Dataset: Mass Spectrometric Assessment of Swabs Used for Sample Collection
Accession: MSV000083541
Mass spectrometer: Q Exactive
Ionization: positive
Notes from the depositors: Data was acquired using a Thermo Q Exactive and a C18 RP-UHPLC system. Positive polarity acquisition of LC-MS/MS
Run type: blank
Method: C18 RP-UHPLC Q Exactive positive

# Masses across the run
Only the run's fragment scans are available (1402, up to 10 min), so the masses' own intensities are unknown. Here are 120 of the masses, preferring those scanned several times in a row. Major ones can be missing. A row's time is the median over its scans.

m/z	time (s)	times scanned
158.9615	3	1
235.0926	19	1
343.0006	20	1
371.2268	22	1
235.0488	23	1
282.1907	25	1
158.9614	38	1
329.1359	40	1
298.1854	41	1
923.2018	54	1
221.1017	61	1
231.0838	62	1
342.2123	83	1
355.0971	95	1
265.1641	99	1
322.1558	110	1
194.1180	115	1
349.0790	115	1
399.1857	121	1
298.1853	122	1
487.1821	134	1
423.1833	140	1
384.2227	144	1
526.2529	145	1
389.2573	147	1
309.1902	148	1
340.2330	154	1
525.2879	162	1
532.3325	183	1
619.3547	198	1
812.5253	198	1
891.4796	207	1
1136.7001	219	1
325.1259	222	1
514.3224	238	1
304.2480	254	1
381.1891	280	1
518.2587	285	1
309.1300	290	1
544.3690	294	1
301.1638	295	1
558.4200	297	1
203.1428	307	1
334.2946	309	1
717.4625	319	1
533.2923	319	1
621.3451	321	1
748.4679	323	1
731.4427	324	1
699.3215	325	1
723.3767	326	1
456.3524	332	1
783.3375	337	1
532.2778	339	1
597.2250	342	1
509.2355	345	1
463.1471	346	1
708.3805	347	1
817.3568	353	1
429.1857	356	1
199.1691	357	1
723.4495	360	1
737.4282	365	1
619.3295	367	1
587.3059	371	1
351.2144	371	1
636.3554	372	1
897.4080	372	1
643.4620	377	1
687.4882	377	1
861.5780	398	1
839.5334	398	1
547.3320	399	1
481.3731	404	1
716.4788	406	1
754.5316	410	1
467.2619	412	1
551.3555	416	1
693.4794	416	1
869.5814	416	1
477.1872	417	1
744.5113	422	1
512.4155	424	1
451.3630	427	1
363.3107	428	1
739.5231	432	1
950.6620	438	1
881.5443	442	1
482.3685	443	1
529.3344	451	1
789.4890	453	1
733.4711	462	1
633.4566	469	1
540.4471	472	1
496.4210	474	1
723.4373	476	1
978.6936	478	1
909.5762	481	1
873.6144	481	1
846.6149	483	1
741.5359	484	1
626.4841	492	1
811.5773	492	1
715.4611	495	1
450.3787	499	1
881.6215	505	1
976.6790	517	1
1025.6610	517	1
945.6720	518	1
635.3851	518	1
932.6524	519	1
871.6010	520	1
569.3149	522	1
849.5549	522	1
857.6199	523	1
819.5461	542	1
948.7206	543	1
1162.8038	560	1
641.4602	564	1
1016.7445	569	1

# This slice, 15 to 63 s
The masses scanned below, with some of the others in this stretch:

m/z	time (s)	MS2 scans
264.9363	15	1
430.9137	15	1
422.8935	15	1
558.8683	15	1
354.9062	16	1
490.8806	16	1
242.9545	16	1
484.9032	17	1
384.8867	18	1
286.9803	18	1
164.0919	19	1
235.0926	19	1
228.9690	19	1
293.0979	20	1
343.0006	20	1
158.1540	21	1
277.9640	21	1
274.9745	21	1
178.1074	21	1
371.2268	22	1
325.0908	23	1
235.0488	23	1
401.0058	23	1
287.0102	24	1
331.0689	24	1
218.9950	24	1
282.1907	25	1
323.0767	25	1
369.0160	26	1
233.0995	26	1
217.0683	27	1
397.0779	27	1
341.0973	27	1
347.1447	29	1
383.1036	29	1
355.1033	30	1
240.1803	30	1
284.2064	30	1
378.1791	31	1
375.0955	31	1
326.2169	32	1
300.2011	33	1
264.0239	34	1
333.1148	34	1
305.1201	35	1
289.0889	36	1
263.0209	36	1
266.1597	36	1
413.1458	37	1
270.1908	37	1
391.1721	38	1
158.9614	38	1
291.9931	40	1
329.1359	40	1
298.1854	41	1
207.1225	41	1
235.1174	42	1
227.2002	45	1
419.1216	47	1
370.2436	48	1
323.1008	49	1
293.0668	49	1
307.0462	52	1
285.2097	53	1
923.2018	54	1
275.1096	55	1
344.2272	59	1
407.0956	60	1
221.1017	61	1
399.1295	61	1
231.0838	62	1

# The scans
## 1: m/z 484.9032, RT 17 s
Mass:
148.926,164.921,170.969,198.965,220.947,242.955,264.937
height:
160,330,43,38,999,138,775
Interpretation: Likely inorganic or metal-containing ion.

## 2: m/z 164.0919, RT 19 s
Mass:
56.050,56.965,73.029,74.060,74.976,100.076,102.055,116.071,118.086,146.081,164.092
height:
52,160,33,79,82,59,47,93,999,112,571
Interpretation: C6H14NO4+; most likely C6H13NO4 as [M+H]+. No structure assigned.
Peak assignments:
164.092: C6H14NO4+ (precursor)
146.081: C6H12NO3+ (loss of H2O)
118.086: C5H12NO2+ (loss of CH2O2)
116.071: C5H10NO2+ (loss of CH4O2)
102.055: C4H8NO2+ (loss of C2H6O2)
100.076: C5H10NO+ (loss of CH2O2 + H2O)
74.060: C3H8NO+ (loss of C3H6O3)
56.050: C3H6N+

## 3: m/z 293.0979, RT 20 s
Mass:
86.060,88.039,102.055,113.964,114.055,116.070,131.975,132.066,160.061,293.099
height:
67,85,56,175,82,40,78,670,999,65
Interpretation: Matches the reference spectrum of EDTA. Formula C10H16N2O8, ion [M+H]+, structure OC(=O)CN(CCN(CC(=O)O)CC(=O)O)CC(=O)O. (Organic acids and derivatives > Carboxylic acids and derivatives).
Peak assignments:
293.099: C10H17N2O8+ (precursor)
160.061: C6H10NO4+ (piece *CCN(CC(=O)O)CC(=O)O)
132.066: C5H10NO3+
114.055: C5H8NO2+
102.055: C4H8NO2+
88.039: C3H6NO2+
86.060: C4H8NO+

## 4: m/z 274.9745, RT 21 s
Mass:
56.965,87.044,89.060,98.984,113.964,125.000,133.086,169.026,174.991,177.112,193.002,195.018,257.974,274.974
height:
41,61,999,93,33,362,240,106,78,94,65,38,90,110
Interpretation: No annotation.

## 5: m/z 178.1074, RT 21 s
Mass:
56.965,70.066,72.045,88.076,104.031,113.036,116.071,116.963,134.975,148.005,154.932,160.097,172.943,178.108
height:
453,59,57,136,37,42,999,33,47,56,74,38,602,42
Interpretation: C7H16NO4+; most likely C7H15NO4 as [M+H]+. No structure assigned.
Peak assignments:
178.108: C7H16NO4+ (precursor)
116.071: C5H10NO2+ (loss of C2H6O2)
88.076: C4H10NO+ (loss of C3H6O3)
72.045: C3H6NO+
70.066: C4H8N+
Structure candidates for C7H15NO4 [M+H]+, most likely first:
O=CN(CCO)CCOCCO (in silico) (0.17)
something else (0.83)

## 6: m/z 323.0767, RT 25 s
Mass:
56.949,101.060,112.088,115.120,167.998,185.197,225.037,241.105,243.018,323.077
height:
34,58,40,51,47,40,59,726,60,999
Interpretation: Fragments with one fitting formula: 101.060 C5H9O2+. Formula candidates: C16H19O3S2+ 0.42.

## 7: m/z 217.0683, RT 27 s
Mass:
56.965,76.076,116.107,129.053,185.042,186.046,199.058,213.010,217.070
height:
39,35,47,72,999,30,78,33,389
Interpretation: C7H14NaO6+; most likely C7H14O6 as [M+Na]+. No structure assigned.
Peak assignments:
217.070: C7H14NaO6+ (precursor)
199.058: C7H12NaO5+ (loss of H2O)
185.042: C6H10NaO5+ (loss of CH4O)
129.053: C4H10NaO3+ (loss of C3H4O3)

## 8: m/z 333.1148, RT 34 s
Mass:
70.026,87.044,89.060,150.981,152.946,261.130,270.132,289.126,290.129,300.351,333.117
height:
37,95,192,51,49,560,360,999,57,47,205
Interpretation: Losses from the precursor: CO2 to 289.126. Fragments with one fitting formula: 89.060 C4H9O2+, 87.044 C4H7O2+. Commonly read as 89.060 (polyethylene glycol unit), though other structures fit. Formula candidates: C12H22NaO9+ 0.33.

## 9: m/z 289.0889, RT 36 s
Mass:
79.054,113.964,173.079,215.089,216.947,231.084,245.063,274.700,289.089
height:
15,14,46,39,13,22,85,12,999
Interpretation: Ion formula probably C10H18NaO8+. This scan alone may not settle the call.
Peak assignments:
289.089: C10H18NaO8+ (precursor)
245.063: C8H14NaO7+ (loss of C2H4O)
231.084: C8H16NaO6+ (loss of C2H2O2)
215.089: C8H16NaO5+ (loss of C2H2O3)
173.079: C6H14NaO4+
79.054: C6H7+

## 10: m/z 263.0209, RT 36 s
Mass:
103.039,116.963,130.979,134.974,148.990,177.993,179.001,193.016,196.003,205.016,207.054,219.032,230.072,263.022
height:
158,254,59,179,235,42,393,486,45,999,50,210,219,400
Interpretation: Reads as iron adduct ion (FeC8H15O6+).

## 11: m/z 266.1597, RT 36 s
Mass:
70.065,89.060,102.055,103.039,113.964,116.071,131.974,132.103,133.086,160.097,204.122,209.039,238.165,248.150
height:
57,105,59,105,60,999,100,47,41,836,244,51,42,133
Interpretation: Ion formula C11H24NO6+; adduct and structure open.
Peak assignments:
248.150: C11H22NO5+ (loss of H2O)
238.165: C10H24NO5+ (loss of CO)
204.122: C9H18NO4+ (loss of C2H6O2)
160.097: C7H14NO3+
132.103: C6H14NO2+
116.071: C5H10NO2+
103.039: C4H7O3+
102.055: C4H8NO2+
89.060: C4H9O2+
70.065: C4H8N+

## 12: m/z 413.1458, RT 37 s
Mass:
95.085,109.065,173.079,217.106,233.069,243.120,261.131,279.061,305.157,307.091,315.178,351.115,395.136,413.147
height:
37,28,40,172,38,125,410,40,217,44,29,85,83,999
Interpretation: Losses from the precursor: H2O to 395.136. Fragments with one fitting formula: 109.065 C7H9O+, 95.085 C7H11+.

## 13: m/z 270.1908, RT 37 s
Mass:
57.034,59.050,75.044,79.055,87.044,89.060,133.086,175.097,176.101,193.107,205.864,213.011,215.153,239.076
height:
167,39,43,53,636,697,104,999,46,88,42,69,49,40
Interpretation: Ion formula probably C11H28NO6+.
Peak assignments:
193.107: C8H17O5+
175.097: C8H15O4+
89.060: C4H9O2+
87.044: C4H7O2+
79.055: C6H7+
75.044: C3H7O2+
57.034: C3H5O+

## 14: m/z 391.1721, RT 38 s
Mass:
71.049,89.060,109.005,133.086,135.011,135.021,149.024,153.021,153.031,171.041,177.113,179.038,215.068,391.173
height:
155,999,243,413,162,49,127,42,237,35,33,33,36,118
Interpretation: Fragments with one fitting formula: 89.060 C4H9O2+, 71.049 C4H7O+. Commonly read as 89.060 (polyethylene glycol unit), though other structures fit.

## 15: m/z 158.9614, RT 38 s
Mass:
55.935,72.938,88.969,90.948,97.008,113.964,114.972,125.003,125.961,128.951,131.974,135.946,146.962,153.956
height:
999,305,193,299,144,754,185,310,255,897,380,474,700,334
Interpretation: Likely salt cluster ion.

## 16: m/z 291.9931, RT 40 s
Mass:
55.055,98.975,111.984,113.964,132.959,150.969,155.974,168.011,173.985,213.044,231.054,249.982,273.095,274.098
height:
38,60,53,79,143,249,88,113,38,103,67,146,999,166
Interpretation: Reads as iron adduct ion (FeC14H8N2O2+).

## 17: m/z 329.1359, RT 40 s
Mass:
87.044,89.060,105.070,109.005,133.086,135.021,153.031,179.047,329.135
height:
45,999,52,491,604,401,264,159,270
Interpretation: Formula candidates: C12H26O8P+ 0.51; C17H22NaO5+ 0.35. Top candidate: [M+H]+ of C12H25O8P. Assuming C12H26O8P+: assigned ions: 179.047 C6H12O4P+, 153.031 C4H10O4P+, 135.021 C4H8O3P+, 109.005 C2H6O3P+, 105.070 C8H9+, 89.060 C4H9O2+, 87.044 C4H7O2+.

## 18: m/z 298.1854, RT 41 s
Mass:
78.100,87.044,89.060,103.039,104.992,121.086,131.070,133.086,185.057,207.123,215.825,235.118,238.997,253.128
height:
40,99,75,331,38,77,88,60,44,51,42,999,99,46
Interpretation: C12H28NO7+; most likely C12H24O7 as [M+NH4]+. No structure assigned.
Peak assignments:
253.128: C10H21O7+ (loss of C2H7N)
235.118: C10H19O6+
207.123: C9H19O5+ (loss of C3H9NO2)
131.070: C6H11O3+
121.086: C5H13O3+
103.039: C4H7O3+
89.060: C4H9O2+
87.044: C4H7O2+

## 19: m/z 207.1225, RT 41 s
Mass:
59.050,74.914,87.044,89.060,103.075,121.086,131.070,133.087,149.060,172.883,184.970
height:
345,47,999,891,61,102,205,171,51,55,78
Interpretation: Tentatively methyl 3-[2-(2-methoxyethoxy)ethoxy]propanoate, COCCOCCOCCC(=O)OC or a related isomer (C9H18O5, [M+H]+).
Peak assignments:
131.070: C6H11O3+ (loss of C3H8O2)
121.086: C5H13O3+ (loss of C4H6O2)
103.075: C5H11O2+
89.060: C4H9O2+
87.044: C4H7O2+
59.050: C3H7O+
Structure candidates for C9H18O5 [M+H]+, most likely first:
methyl 3-[2-(2-methoxyethoxy)ethoxy]propanoate, COCCOCCOCCC(=O)OC (0.46)
something else (0.54)

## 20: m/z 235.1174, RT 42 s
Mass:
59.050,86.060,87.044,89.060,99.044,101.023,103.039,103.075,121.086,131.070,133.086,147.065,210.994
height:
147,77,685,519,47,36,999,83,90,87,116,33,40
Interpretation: C10H19O6+; most likely C10H18O6 as [M+H]+. No structure assigned.
Peak assignments:
131.070: C6H11O3+
121.086: C5H13O3+
103.075: C5H11O2+
103.039: C4H7O3+
99.044: C5H7O2+
89.060: C4H9O2+
87.044: C4H7O2+
59.050: C3H7O+
Structure candidates, most likely first:
O=C1COCCOCCOCCOCCO1 as [M+H]+ (in silico) (0.12)
O=C(CO)OCCOCCOCCOCCO as [M+H-H2O]+ (0.05)
something else (0.83)

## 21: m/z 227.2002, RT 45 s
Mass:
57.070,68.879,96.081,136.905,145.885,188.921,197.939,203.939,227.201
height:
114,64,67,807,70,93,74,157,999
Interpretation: Fragments with one fitting formula: 57.070 C4H9+.

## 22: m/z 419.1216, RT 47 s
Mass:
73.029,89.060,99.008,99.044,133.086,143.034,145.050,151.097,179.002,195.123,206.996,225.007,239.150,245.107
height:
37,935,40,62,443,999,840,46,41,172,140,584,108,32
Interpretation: C14H27O12S+; most likely C14H26O12S as [M+H]+. No structure assigned. This scan alone may not settle the call.
Peak assignments:
239.150: C10H23O6+
225.007: C6H9O7S+
206.996: C6H7O6S+
195.123: C8H19O5+
179.002: C5H7O5S+
151.097: C6H15O4+
145.050: C6H9O4+
143.034: C6H7O4+
99.044: C5H7O2+
99.008: C4H3O3+
89.060: C4H9O2+

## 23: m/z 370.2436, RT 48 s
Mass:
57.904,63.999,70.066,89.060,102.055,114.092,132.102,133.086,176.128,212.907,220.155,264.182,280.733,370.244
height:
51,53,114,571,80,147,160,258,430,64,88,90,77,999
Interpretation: Ion formula probably C16H36NO8+.
Peak assignments:
370.244: C16H36NO8+ (precursor)
264.182: C12H26NO5+
220.155: C10H22NO4+
176.128: C8H18NO3+
132.102: C6H14NO2+
114.092: C6H12NO+
102.055: C4H8NO2+
89.060: C4H9O2+
70.066: C4H8N+

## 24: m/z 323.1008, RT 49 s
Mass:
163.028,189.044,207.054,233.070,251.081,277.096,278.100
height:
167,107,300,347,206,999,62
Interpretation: Likely metal adduct ion.

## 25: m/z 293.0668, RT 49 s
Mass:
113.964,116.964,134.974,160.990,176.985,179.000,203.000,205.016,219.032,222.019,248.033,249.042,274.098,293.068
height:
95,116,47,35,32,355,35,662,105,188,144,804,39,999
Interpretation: Reads as iron adduct ion (FeC8H19N3O5+).

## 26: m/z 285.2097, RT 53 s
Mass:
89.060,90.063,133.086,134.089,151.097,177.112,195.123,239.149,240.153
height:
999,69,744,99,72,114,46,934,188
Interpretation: C12H30NO6+; most likely C12H26O6 as [M+NH4]+. No structure assigned. Likely class: Organooxygen compounds. The selected precursor is its M+1 isotope peak.

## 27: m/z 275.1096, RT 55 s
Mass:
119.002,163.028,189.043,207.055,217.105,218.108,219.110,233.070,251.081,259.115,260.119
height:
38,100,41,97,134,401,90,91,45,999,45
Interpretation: Likely metal adduct ion.

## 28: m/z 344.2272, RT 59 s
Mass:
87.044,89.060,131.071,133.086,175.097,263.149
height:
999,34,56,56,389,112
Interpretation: [M+NH4]+ of C14H30O8, probably heptaethylene glycol, OCCOCCOCCOCCOCCOCCOCCO. Likely class: Organooxygen compounds.
Peak assignments:
263.149: C12H23O6+
175.097: C8H15O4+
131.071: C6H11O3+
87.044: C4H7O2+
Structure candidates for C14H30O8 [M+NH4]+, most likely first:
heptaethylene glycol, OCCOCCOCCOCCOCCOCCOCCO (0.79)
something else (0.21)

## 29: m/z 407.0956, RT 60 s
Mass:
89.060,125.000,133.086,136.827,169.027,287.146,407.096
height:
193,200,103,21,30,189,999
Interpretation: Fragments with one fitting formula: 89.060 C4H9O2+. Commonly read as 89.060 (polyethylene glycol unit), though other structures fit.

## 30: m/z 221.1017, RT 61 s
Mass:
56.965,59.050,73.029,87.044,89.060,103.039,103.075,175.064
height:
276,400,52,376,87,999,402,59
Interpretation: C9H17O6+; most likely C9H16O6 as [M+H]+. No structure assigned.
Peak assignments:
103.075: C5H11O2+
103.039: C4H7O3+
89.060: C4H9O2+
87.044: C4H7O2+
73.029: C3H5O2+
59.050: C3H7O+

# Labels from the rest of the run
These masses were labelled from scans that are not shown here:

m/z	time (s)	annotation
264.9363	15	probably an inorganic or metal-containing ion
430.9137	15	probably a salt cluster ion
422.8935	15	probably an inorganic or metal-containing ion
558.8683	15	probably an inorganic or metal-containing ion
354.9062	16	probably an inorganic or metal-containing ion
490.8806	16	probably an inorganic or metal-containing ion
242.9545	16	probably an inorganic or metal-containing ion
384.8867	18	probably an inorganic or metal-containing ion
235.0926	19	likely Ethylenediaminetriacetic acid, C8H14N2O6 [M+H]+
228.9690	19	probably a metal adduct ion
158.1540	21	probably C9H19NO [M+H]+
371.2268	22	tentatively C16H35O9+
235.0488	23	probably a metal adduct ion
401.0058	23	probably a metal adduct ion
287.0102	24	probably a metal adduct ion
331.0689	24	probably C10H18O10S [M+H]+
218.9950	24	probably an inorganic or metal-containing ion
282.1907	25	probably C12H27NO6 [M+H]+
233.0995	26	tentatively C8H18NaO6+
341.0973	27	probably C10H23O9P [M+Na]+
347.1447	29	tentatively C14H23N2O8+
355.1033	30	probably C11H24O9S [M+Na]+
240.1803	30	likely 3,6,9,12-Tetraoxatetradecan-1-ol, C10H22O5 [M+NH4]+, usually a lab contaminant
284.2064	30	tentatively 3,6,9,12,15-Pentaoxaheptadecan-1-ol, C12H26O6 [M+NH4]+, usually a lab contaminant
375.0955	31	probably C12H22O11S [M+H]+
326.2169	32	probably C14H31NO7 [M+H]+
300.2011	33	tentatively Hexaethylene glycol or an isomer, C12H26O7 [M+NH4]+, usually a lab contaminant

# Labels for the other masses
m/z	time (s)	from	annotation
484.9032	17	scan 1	probably an inorganic or metal-containing ion
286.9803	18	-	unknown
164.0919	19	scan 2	probably C6H13NO4 [M+H]+
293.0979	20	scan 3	putatively EDTA, C10H16N2O8 [M+H]+, usually a lab contaminant
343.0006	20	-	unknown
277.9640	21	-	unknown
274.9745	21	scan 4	unknown
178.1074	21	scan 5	probably C7H15NO4 [M+H]+
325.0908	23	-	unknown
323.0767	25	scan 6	unknown
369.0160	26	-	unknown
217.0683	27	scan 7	probably C7H14O6 [M+Na]+
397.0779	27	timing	probably [M+Na]+ of the molecule that gives 375.0955 (C12H22O11S)
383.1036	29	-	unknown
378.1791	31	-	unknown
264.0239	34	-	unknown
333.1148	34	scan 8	unknown
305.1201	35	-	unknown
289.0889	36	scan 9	tentatively C10H18NaO8+
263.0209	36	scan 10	probably an iron adduct ion
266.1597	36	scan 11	C11H24NO6+
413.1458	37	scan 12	unknown
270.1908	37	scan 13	tentatively C11H28NO6+
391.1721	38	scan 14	unknown
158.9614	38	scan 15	probably a salt cluster ion
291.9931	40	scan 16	probably an iron adduct ion
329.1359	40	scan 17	unknown
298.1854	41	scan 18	probably C12H24O7 [M+NH4]+
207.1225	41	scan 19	tentatively methyl 3-[2-(2-methoxyethoxy)ethoxy]propanoate or an isomer, C9H18O5 [M+H]+, usually a lab contaminant
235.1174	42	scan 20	probably C10H18O6 [M+H]+
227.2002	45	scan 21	unknown
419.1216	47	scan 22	probably C14H26O12S [M+H]+
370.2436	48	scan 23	tentatively C16H36NO8+
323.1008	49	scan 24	probably a metal adduct ion
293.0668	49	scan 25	probably an iron adduct ion
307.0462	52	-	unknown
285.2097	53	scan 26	perhaps an isotope peak of C12H30NO6+
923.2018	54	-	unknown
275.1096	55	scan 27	probably a metal adduct ion
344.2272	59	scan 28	likely heptaethylene glycol, C14H30O8 [M+NH4]+, usually a lab contaminant
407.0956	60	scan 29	unknown
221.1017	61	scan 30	probably C9H16O6 [M+H]+
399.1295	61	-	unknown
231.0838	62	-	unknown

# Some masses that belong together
- At 31 s, 2 masses probably come from one molecule, C12H22O11S: 375.0955 [M+H]+ and 397.0779 [M+Na]+.